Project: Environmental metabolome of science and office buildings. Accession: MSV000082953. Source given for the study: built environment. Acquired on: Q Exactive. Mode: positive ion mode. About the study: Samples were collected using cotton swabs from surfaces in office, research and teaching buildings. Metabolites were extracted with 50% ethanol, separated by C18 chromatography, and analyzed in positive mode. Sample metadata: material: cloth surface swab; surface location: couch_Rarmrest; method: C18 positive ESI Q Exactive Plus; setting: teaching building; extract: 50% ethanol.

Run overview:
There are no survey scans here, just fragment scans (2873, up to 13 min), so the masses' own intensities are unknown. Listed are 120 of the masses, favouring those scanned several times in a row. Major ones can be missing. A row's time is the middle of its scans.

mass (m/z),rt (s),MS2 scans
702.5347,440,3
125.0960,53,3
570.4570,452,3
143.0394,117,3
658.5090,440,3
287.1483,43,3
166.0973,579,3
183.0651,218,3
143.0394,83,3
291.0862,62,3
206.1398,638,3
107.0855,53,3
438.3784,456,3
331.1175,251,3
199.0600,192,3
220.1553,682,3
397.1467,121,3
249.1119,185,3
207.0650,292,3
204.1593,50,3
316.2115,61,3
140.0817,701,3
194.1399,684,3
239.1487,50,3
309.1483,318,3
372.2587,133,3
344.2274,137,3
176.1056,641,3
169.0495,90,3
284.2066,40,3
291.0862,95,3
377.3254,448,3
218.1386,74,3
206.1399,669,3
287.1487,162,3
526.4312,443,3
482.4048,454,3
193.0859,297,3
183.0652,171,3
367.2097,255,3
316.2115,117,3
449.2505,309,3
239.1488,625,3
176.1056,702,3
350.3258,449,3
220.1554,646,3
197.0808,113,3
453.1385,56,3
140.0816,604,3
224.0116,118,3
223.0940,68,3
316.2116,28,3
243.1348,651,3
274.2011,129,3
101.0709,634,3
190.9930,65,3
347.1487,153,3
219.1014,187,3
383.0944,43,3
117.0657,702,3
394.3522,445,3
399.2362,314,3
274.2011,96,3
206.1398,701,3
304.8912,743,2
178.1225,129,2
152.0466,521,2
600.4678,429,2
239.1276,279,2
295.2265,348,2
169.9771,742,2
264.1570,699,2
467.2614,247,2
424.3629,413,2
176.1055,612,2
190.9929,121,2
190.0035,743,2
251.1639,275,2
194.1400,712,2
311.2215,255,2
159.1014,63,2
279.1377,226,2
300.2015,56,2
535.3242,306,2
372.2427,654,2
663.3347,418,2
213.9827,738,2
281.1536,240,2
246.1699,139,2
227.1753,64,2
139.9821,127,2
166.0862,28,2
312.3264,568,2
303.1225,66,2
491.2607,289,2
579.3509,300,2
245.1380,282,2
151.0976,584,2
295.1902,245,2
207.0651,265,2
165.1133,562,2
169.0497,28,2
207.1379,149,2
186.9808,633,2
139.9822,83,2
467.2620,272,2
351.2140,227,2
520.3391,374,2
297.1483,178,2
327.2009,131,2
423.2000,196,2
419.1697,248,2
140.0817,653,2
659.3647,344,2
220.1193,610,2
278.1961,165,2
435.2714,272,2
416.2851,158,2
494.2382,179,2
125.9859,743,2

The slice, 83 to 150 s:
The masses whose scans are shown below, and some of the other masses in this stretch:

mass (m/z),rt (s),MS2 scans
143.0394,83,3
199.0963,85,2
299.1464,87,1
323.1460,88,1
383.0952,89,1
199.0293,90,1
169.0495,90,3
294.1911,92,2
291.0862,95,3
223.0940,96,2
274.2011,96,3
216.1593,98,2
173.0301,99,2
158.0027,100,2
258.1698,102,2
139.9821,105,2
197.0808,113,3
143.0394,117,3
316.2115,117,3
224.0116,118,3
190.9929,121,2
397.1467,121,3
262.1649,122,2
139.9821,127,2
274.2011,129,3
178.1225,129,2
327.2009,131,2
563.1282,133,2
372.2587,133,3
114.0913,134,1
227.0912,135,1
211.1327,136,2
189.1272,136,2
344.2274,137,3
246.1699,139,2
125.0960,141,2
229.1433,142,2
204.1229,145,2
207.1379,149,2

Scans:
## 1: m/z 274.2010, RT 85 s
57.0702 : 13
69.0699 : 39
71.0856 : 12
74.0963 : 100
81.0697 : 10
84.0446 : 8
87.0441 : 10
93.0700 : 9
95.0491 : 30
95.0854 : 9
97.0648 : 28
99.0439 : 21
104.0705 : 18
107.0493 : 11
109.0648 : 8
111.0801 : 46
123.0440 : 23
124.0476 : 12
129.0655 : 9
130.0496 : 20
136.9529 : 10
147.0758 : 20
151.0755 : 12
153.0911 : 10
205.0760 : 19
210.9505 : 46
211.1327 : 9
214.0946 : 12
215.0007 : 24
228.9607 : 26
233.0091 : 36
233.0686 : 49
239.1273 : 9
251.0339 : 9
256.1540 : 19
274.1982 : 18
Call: Ion formula probably C14H28NO4+.
Fragment ions: m/z 57.0702 C4H9+ | m/z 69.0699 C5H9+ | m/z 71.0856 C5H11+ | m/z 81.0697 C6H9+ (C8H19NO4 lost) | m/z 87.0441 C4H7O2+ (C10H21NO2 lost) | m/z 93.0700 C7H9+ | m/z 95.0491 C6H7O+ | m/z 95.0854 C7H11+ (C7H17NO4 lost) | m/z 97.0648 C6H9O+ (C8H19NO3 lost) | m/z 99.0439 C5H7O2+ (C9H21NO2 lost) | m/z 107.0493 C7H7O+ | m/z 109.0648 C7H9O+ | m/z 111.0801 C7H11O+ (C7H17NO3 lost) | m/z 123.0440 C7H7O2+ | m/z 211.1327 C12H19O3+ | m/z 274.1982 precursor

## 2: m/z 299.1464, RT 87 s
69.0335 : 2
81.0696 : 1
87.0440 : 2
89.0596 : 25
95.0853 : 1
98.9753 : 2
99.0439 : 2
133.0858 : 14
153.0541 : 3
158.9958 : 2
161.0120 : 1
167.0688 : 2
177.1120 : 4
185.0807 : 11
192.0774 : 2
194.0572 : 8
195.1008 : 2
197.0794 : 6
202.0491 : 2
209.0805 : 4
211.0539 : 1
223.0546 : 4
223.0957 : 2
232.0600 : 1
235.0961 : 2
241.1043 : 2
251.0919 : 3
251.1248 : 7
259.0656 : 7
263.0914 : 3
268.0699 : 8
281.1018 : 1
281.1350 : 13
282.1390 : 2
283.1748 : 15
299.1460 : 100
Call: Likely formula C13H24O6 ([M+Na]+, ion C13H24NaO6+).
Fragment ions: m/z 69.0335 C4H5O+ | m/z 81.0696 C6H9+ | m/z 87.0440 C4H7O2+ | m/z 89.0596 C4H9O2+ | m/z 95.0853 C7H11+ | m/z 99.0439 C5H7O2+ | m/z 133.0858 C6H13O3+ (C7H11NaO3 lost) | m/z 153.0541 C8H9O3+ | m/z 177.1120 C8H17O4+ (C5H7NaO2 lost) | m/z 185.0807 C9H13O4+ | m/z 195.1008 C11H15O3+ | m/z 241.1043 C10H18NaO5+ (C3H6O lost) | m/z 251.1248 C12H20NaO4+ (CH4O2 lost) | m/z 281.1350 C13H22NaO5+ (H2O lost) | m/z 299.1460 precursor

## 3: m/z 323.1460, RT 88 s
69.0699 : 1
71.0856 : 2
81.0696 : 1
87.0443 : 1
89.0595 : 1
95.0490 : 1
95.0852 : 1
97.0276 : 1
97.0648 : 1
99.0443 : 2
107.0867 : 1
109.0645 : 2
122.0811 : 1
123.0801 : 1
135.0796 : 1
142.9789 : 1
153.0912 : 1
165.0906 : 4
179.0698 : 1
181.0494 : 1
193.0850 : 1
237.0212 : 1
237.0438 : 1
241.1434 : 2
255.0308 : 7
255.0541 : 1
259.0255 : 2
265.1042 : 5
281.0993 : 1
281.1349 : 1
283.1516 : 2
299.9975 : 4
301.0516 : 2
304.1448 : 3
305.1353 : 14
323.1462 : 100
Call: Ion formula probably C15H24NaO6+.
Fragment ions: m/z 69.0699 C5H9+ | m/z 71.0856 C5H11+ | m/z 81.0696 C6H9+ | m/z 87.0443 C4H7O2+ | m/z 89.0595 C4H9O2+ | m/z 95.0490 C6H7O+ | m/z 95.0852 C7H11+ | m/z 97.0276 C5H5O2+ | m/z 97.0648 C6H9O+ | m/z 99.0443 C5H7O2+ | m/z 109.0645 C7H9O+ | m/z 123.0801 C8H11O+ | m/z 135.0796 C9H11O+ (C6H13NaO5 lost) | m/z 153.0912 C9H13O2+ (C6H11NaO4 lost) | m/z 165.0906 C10H13O2+ (C5H11NaO4 lost) | m/z 179.0698 C10H11O3+ | m/z 181.0494 C9H9O4+ | m/z 193.0850 C11H13O3+ | m/z 241.1434 C13H21O4+ (C2H3NaO2 lost) | m/z 265.1042 C12H18NaO5+ (C3H6O lost) | m/z 281.0993 C12H18NaO6+ (C3H6 lost) | m/z 281.1349 C13H22NaO5+ (C2H2O lost) | m/z 305.1353 C15H22NaO5+ (H2O lost) | m/z 323.1462 precursor

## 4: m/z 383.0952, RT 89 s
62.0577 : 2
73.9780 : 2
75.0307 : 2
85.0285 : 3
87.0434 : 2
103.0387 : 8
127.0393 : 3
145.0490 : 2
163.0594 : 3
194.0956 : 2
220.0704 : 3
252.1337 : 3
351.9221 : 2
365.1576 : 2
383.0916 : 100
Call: Fragments with one fitting formula: 127.0393 C6H7O3+, 103.0387 C4H7O3+, 85.0285 C4H5O2+.

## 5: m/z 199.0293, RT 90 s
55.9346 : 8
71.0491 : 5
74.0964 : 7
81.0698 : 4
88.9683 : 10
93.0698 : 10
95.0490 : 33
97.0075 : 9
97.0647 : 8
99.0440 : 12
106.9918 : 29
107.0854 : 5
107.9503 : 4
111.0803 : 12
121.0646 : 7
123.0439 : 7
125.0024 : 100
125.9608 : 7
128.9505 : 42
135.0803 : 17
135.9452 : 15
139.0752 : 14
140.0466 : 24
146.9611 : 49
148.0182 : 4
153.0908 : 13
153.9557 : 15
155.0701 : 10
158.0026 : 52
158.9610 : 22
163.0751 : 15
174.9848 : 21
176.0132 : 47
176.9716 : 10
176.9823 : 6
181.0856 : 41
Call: Fragments with one fitting formula: 123.0439 C7H7O2+, 121.0646 C8H9O+.

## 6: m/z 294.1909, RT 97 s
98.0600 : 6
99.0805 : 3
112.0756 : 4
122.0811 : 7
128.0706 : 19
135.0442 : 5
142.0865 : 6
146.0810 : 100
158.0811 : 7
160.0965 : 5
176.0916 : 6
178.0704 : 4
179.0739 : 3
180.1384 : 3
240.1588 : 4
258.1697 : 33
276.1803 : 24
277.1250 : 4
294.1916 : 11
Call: Appears at about the same time as scan 2, and the two masses fit one molecule, C13H24O6, as [M+Na]+ there and [M+NH4]+ here. So this ion is probably C13H28NO6+.
Fragment ions: m/z 98.0600 C5H8NO+ | m/z 122.0811 C4H12NO3+ (C9H16O3 lost) | m/z 128.0706 C6H10NO2+ | m/z 135.0442 C8H7O2+ | m/z 142.0865 C7H12NO2+ | m/z 146.0810 C6H12NO3+ (C7H16O3 lost) | m/z 158.0811 C7H12NO3+ | m/z 160.0965 C7H14NO3+ (C6H14O3 lost) | m/z 176.0916 C7H14NO4+ (C6H14O2 lost) | m/z 178.0704 C6H12NO5+ (C7H16O lost) | m/z 258.1697 C13H24NO4+ (2 H2O lost) | m/z 276.1803 C13H26NO5+ (H2O lost) | m/z 294.1916 precursor

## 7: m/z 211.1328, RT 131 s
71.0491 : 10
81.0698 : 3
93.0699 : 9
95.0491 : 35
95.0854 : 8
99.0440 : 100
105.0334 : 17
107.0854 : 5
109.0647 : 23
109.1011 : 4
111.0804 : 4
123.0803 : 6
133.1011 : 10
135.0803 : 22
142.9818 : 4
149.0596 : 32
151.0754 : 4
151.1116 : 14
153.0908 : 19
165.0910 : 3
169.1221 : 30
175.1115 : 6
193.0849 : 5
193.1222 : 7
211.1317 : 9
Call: The ion is C12H19O3+.
Fragment ions: m/z 71.0491 C4H7O+ (C8H12O2 lost) | m/z 93.0699 C7H9+ (C5H10O3 lost) | m/z 95.0491 C6H7O+ (C6H12O2 lost) | m/z 95.0854 C7H11+ (C5H8O3 lost) | m/z 99.0440 C5H7O2+ (C7H12O lost) | m/z 105.0334 C7H5O+ | m/z 107.0854 C8H11+ (C4H8O3 lost) | m/z 109.0647 C7H9O+ (C5H10O2 lost) | m/z 109.1011 C8H13+ (C4H6O3 lost) | m/z 111.0804 C7H11O+ (C5H8O2 lost) | m/z 123.0803 C8H11O+ (C4H8O2 lost) | m/z 133.1011 C10H13+ (C2H6O3 lost) | m/z 135.0803 C9H11O+ (C3H8O2 lost) | m/z 149.0596 C9H9O2+ | m/z 151.1116 C10H15O+ (C2H4O2 lost) | m/z 153.0908 C9H13O2+ (C3H6O lost) | m/z 169.1221 C10H17O2+ (C2H2O lost) | m/z 175.1115 C12H15O+ (2 H2O lost) | m/z 193.1222 C12H17O2+ (H2O lost) | m/z 211.1317 precursor

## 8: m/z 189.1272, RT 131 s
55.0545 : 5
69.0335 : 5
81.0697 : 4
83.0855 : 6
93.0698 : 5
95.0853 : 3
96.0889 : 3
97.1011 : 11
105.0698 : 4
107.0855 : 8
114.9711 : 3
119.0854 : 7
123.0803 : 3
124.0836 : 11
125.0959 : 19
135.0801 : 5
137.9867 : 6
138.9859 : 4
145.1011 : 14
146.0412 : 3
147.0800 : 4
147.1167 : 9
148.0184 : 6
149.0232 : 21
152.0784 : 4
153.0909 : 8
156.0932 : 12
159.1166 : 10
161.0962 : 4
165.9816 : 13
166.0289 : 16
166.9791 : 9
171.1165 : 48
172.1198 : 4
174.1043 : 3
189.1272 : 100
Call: The ion is C13H17O+.
Fragment ions: m/z 55.0545 C4H7+ (C9H10O lost) | m/z 69.0335 C4H5O+ (C9H12 lost) | m/z 81.0697 C6H9+ (C7H8O lost) | m/z 83.0855 C6H11+ (C7H6O lost) | m/z 93.0698 C7H9+ (C6H8O lost) | m/z 95.0853 C7H11+ (C6H6O lost) | m/z 97.1011 C7H13+ (C6H4O lost) | m/z 105.0698 C8H9+ (C5H8O lost) | m/z 107.0855 C8H11+ (C5H6O lost) | m/z 119.0854 C9H11+ (C4H6O lost) | m/z 123.0803 C8H11O+ (C5H6 lost) | m/z 125.0959 C8H13O+ (C5H4 lost) | m/z 135.0801 C9H11O+ (C4H6 lost) | m/z 145.1011 C11H13+ (C2H4O lost) | m/z 147.0800 C10H11O+ (C3H6 lost) | m/z 147.1167 C11H15+ (C2H2O lost) | m/z 156.0932 C12H12+• | m/z 159.1166 C12H15+ (CH2O lost) | m/z 161.0962 C11H13O+ (C2H4 lost) | m/z 171.1165 C13H15+ (H2O lost) | m/z 189.1272 precursor

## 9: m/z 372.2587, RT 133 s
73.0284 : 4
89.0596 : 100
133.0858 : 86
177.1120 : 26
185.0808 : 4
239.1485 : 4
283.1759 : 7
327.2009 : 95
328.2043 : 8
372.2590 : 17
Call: Likely formula C16H34O8 ([M+NH4]+, ion C16H38NO8+). Likely class: Organooxygen compounds.
Possible structures for C16H34O8 [M+NH4]+ (probability): CCOCCOCCOCCOCCOCCOCCOCCO 0.20 | not listed 0.80
Fragment ions: m/z 89.0596 C4H9O2+ | m/z 133.0858 C6H13O3+ | m/z 177.1120 C8H17O4+ | m/z 185.0808 C9H13O4+ | m/z 239.1485 C10H23O6+ (C6H15NO2 lost) | m/z 327.2009 C14H31O8+ (C2H7N lost) | m/z 372.2590 precursor

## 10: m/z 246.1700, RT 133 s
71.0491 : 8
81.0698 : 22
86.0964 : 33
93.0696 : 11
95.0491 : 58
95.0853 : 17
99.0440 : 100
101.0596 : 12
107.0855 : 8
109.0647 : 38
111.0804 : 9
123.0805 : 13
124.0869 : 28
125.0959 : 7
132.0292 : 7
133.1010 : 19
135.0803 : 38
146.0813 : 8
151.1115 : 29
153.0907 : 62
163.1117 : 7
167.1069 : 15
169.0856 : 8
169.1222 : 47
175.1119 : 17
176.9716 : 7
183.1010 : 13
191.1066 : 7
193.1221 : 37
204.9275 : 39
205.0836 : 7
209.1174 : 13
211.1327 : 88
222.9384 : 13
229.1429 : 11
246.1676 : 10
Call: The ion is C12H24NO4+.
Fragment ions: m/z 71.0491 C4H7O+ (C8H17NO3 lost) | m/z 81.0698 C6H9+ (C6H15NO4 lost) | m/z 93.0696 C7H9+ | m/z 95.0491 C6H7O+ | m/z 95.0853 C7H11+ (C5H13NO4 lost) | m/z 99.0440 C5H7O2+ (C7H17NO2 lost) | m/z 101.0596 C5H9O2+ (C7H15NO2 lost) | m/z 107.0855 C8H11+ | m/z 109.0647 C7H9O+ | m/z 111.0804 C7H11O+ (C5H13NO3 lost) | m/z 123.0805 C8H11O+ | m/z 125.0959 C8H13O+ (C4H11NO3 lost) | m/z 133.1010 C10H13+ | m/z 135.0803 C9H11O+ | m/z 151.1115 C10H15O+ | m/z 153.0907 C9H13O2+ | m/z 163.1117 C11H15O+ | m/z 167.1069 C10H15O2+ | m/z 169.0856 C9H13O3+ | m/z 169.1222 C10H17O2+ (C2H7NO2 lost) | m/z 175.1119 C12H15O+ | m/z 183.1010 C10H15O3+ | m/z 193.1221 C12H17O2+ (2 H2O + NH3 lost) | m/z 211.1327 C12H19O3+ (H2O + NH3 lost) | m/z 229.1429 C12H21O4+ (NH3 lost) | m/z 246.1676 precursor

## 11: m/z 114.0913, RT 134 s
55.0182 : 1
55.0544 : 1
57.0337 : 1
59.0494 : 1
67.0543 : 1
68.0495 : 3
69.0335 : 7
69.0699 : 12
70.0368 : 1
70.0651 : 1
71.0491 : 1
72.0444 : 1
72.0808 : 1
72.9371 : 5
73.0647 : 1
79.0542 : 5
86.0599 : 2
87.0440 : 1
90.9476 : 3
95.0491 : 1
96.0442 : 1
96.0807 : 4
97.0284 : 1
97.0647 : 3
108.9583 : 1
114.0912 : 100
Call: The ion is C6H12NO+.
Fragment ions: m/z 55.0182 C3H3O+ (C3H9N lost) | m/z 55.0544 C4H7+ (C2H5NO lost) | m/z 57.0337 C3H5O+ (C3H7N lost) | m/z 59.0494 C3H7O+ (C3H5N lost) | m/z 67.0543 C5H7+ (CH5NO lost) | m/z 68.0495 C4H6N+ (C2H6O lost) | m/z 69.0335 C4H5O+ (C2H7N lost) | m/z 69.0699 C5H9+ (CH3NO lost) | m/z 70.0651 C4H8N+ (C2H4O lost) | m/z 71.0491 C4H7O+ (C2H5N lost) | m/z 72.0444 C3H6NO+ (C3H6 lost) | m/z 72.0808 C4H10N+ (C2H2O lost) | m/z 73.0647 C4H9O+ (C2H3N lost) | m/z 79.0542 C6H7+ (H2O + NH3 lost) | m/z 86.0599 C4H8NO+ (C2H4 lost) | m/z 96.0807 C6H10N+ (H2O lost) | m/z 97.0647 C6H9O+ (NH3 lost) | m/z 114.0912 precursor

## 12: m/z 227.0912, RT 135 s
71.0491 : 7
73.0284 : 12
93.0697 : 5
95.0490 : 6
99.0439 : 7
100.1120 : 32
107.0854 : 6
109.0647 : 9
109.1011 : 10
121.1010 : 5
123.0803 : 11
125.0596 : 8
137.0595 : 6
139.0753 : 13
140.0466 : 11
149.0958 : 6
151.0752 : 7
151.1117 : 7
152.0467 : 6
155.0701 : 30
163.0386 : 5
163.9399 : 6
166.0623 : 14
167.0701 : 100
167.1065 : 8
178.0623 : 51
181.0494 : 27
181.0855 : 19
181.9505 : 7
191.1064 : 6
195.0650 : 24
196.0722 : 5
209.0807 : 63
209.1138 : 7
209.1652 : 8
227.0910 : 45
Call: The ion is C11H15O5+. May be an in-source fragment.
Fragment ions: m/z 71.0491 C4H7O+ (C7H8O4 lost) | m/z 73.0284 C3H5O2+ (C8H10O3 lost) | m/z 93.0697 C7H9+ (C4H6O5 lost) | m/z 95.0490 C6H7O+ (C5H8O4 lost) | m/z 99.0439 C5H7O2+ (C6H8O3 lost) | m/z 107.0854 C8H11+ (C3H4O5 lost) | m/z 109.0647 C7H9O+ (C4H6O4 lost) | m/z 109.1011 C8H13+ (C3H2O5 lost) | m/z 121.1010 C9H13+ (C2H2O5 lost) | m/z 123.0803 C8H11O+ (C3H4O4 lost) | m/z 125.0596 C7H9O2+ (C4H6O3 lost) | m/z 137.0595 C8H9O2+ (C3H6O3 lost) | m/z 139.0753 C8H11O2+ (C3H4O3 lost) | m/z 140.0466 C7H8O3+• | m/z 149.0958 C10H13O+ (CH2O4 lost) | m/z 151.0752 C9H11O2+ (C2H4O3 lost) | m/z 155.0701 C8H11O3+ (C3H4O2 lost) | m/z 163.0386 C9H7O3+ | m/z 166.0623 C9H10O3+• | m/z 167.0701 C9H11O3+ (C2H4O2 lost) | m/z 178.0623 C10H10O3+• | m/z 181.0494 C9H9O4+ (C2H6O lost) | m/z 181.0855 C10H13O3+ (CH2O2 lost) | m/z 195.0650 C10H11O4+ (CH4O lost) | m/z 209.0807 C11H13O4+ (H2O lost) | m/z 227.0910 precursor

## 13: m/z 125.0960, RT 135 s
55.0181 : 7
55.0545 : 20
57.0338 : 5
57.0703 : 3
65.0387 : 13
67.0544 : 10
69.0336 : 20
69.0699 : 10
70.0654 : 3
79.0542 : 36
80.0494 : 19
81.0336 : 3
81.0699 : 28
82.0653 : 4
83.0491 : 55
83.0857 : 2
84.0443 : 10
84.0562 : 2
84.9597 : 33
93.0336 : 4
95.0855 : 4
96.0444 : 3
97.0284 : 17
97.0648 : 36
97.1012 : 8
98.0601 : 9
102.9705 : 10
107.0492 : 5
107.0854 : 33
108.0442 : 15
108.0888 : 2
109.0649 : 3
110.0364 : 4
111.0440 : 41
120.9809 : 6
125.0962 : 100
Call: The ion is C8H13O+.
Fragment ions: m/z 55.0181 C3H3O+ (C5H10 lost) | m/z 55.0545 C4H7+ (C4H6O lost) | m/z 57.0338 C3H5O+ (C5H8 lost) | m/z 57.0703 C4H9+ (C4H4O lost) | m/z 65.0387 C5H5+ (C3H8O lost) | m/z 67.0544 C5H7+ (C3H6O lost) | m/z 69.0336 C4H5O+ (C4H8 lost) | m/z 69.0699 C5H9+ (C3H4O lost) | m/z 79.0542 C6H7+ (C2H6O lost) | m/z 81.0336 C5H5O+ (C3H8 lost) | m/z 81.0699 C6H9+ (C2H4O lost) | m/z 83.0491 C5H7O+ (C3H6 lost) | m/z 95.0855 C7H11+ (CH2O lost) | m/z 97.0648 C6H9O+ (C2H4 lost) | m/z 97.1012 C7H13+ (CO lost) | m/z 107.0854 C8H11+ (H2O lost) | m/z 109.0649 C7H9O+ (CH4 lost) | m/z 125.0962 precursor

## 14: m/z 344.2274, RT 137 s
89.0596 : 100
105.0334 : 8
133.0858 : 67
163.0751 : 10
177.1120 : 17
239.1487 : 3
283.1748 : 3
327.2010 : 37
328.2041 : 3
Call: C14H30O8, seen as [M+NH4]+; assigned to heptaethylene glycol, OCCOCCOCCOCCOCCOCCOCCO. Likely class: Organooxygen compounds.
Possible structures for C14H30O8 [M+NH4]+ (probability): heptaethylene glycol, OCCOCCOCCOCCOCCOCCOCCO 0.96 | not listed 0.04
Fragment ions: m/z 89.0596 C4H9O2+ (*CCOCCO) | m/z 105.0334 C7H5O+ | m/z 133.0858 C6H13O3+ (*CCOCCOCCO) | m/z 163.0751 C10H11O2+ | m/z 177.1120 C8H17O4+ (*CCOCCOCCOCCO) | m/z 327.2010 C14H31O8+ (NH3 lost)

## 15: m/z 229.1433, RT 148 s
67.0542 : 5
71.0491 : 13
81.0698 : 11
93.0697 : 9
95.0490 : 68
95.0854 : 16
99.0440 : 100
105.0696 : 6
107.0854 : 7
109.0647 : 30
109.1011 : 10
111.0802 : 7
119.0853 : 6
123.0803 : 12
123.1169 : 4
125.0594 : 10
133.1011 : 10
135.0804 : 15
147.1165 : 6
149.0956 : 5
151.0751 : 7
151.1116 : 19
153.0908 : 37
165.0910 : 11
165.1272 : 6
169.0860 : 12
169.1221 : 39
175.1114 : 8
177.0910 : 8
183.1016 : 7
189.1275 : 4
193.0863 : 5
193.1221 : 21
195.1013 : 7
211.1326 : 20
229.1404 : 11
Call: Likely formula C12H20O4 ([M+H]+, ion C12H21O4+).
Fragment ions: m/z 67.0542 C5H7+ (C7H14O4 lost) | m/z 71.0491 C4H7O+ (C8H14O3 lost) | m/z 81.0698 C6H9+ (C6H12O4 lost) | m/z 93.0697 C7H9+ (C5H12O4 lost) | m/z 95.0490 C6H7O+ (C6H14O3 lost) | m/z 95.0854 C7H11+ (C5H10O4 lost) | m/z 99.0440 C5H7O2+ (C7H14O2 lost) | m/z 105.0696 C8H9+ | m/z 107.0854 C8H11+ (C4H10O4 lost) | m/z 109.0647 C7H9O+ (C5H12O3 lost) | m/z 109.1011 C8H13+ (C4H8O4 lost) | m/z 111.0802 C7H11O+ (C5H10O3 lost) | m/z 119.0853 C9H11+ | m/z 123.0803 C8H11O+ (C4H10O3 lost) | m/z 123.1169 C9H15+ (C3H6O4 lost) | m/z 125.0594 C7H9O2+ (C5H12O2 lost) | m/z 133.1011 C10H13+ | m/z 135.0804 C9H11O+ | m/z 147.1165 C11H15+ | m/z 149.0956 C10H13O+ | m/z 151.0751 C9H11O2+ | m/z 151.1116 C10H15O+ (C2H6O3 lost) | m/z 153.0908 C9H13O2+ (C3H8O2 lost) | m/z 165.0910 C10H13O2+ | m/z 165.1272 C11H17O+ (CH2O2 + H2O lost) | m/z 169.0860 C9H13O3+ (C3H8O lost) | m/z 169.1221 C10H17O2+ (C2H4O2 lost) | m/z 175.1114 C12H15O+ (3 H2O lost) | m/z 177.0910 C11H13O2+ | m/z 183.1016 C10H15O3+ (C2H6O lost) | m/z 193.1221 C12H17O2+ (2 H2O lost) | m/z 195.1013 C11H15O3+ | m/z 211.1326 C12H19O3+ (H2O lost)

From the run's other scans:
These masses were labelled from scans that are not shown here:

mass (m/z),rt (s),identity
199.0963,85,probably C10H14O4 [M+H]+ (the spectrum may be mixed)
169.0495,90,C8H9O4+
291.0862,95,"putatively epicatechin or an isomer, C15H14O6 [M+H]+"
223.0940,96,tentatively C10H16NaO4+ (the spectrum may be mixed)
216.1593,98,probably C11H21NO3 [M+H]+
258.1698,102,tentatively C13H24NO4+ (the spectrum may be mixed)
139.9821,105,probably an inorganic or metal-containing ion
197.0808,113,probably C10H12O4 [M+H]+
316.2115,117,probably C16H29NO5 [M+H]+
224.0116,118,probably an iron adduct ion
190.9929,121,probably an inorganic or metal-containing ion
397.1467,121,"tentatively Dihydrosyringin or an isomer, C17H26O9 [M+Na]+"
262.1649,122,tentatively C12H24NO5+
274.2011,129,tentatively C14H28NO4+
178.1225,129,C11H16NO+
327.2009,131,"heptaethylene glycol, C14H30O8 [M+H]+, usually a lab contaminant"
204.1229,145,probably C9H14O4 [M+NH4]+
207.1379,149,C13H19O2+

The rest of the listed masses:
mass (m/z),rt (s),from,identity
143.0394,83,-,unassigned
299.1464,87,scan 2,probably C13H24O6 [M+Na]+
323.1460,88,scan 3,tentatively C15H24NaO6+
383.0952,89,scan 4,unassigned
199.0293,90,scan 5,unassigned
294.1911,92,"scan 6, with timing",probably [M+NH4]+ of the molecule that gives 299.1464 (C13H24O6)
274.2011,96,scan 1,tentatively C14H28NO4+
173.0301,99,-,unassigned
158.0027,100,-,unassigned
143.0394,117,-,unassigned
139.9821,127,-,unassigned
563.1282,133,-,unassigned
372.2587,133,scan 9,"probably C16H34O8 [M+NH4]+, in a PEG-type series, so probably a contaminant"
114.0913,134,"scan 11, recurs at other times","C6H12NO+ (perhaps background, or a peak's tail)"
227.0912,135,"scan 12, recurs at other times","C11H15O5+ (perhaps background, or a peak's tail)"
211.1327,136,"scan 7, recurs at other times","C12H19O3+ (perhaps background, or a peak's tail)"
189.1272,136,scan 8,C13H17O+
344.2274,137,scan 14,"heptaethylene glycol, C14H30O8 [M+NH4]+, usually a lab contaminant"
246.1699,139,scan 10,C12H24NO4+
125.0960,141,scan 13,C8H13O+
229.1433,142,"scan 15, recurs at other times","probably C12H20O4 [M+H]+ (perhaps background, or a peak's tail)"

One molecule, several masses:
- At 87 s, 2 masses probably come from one molecule, C13H24O6: 299.1464 [M+Na]+ and 294.1911 [M+NH4]+.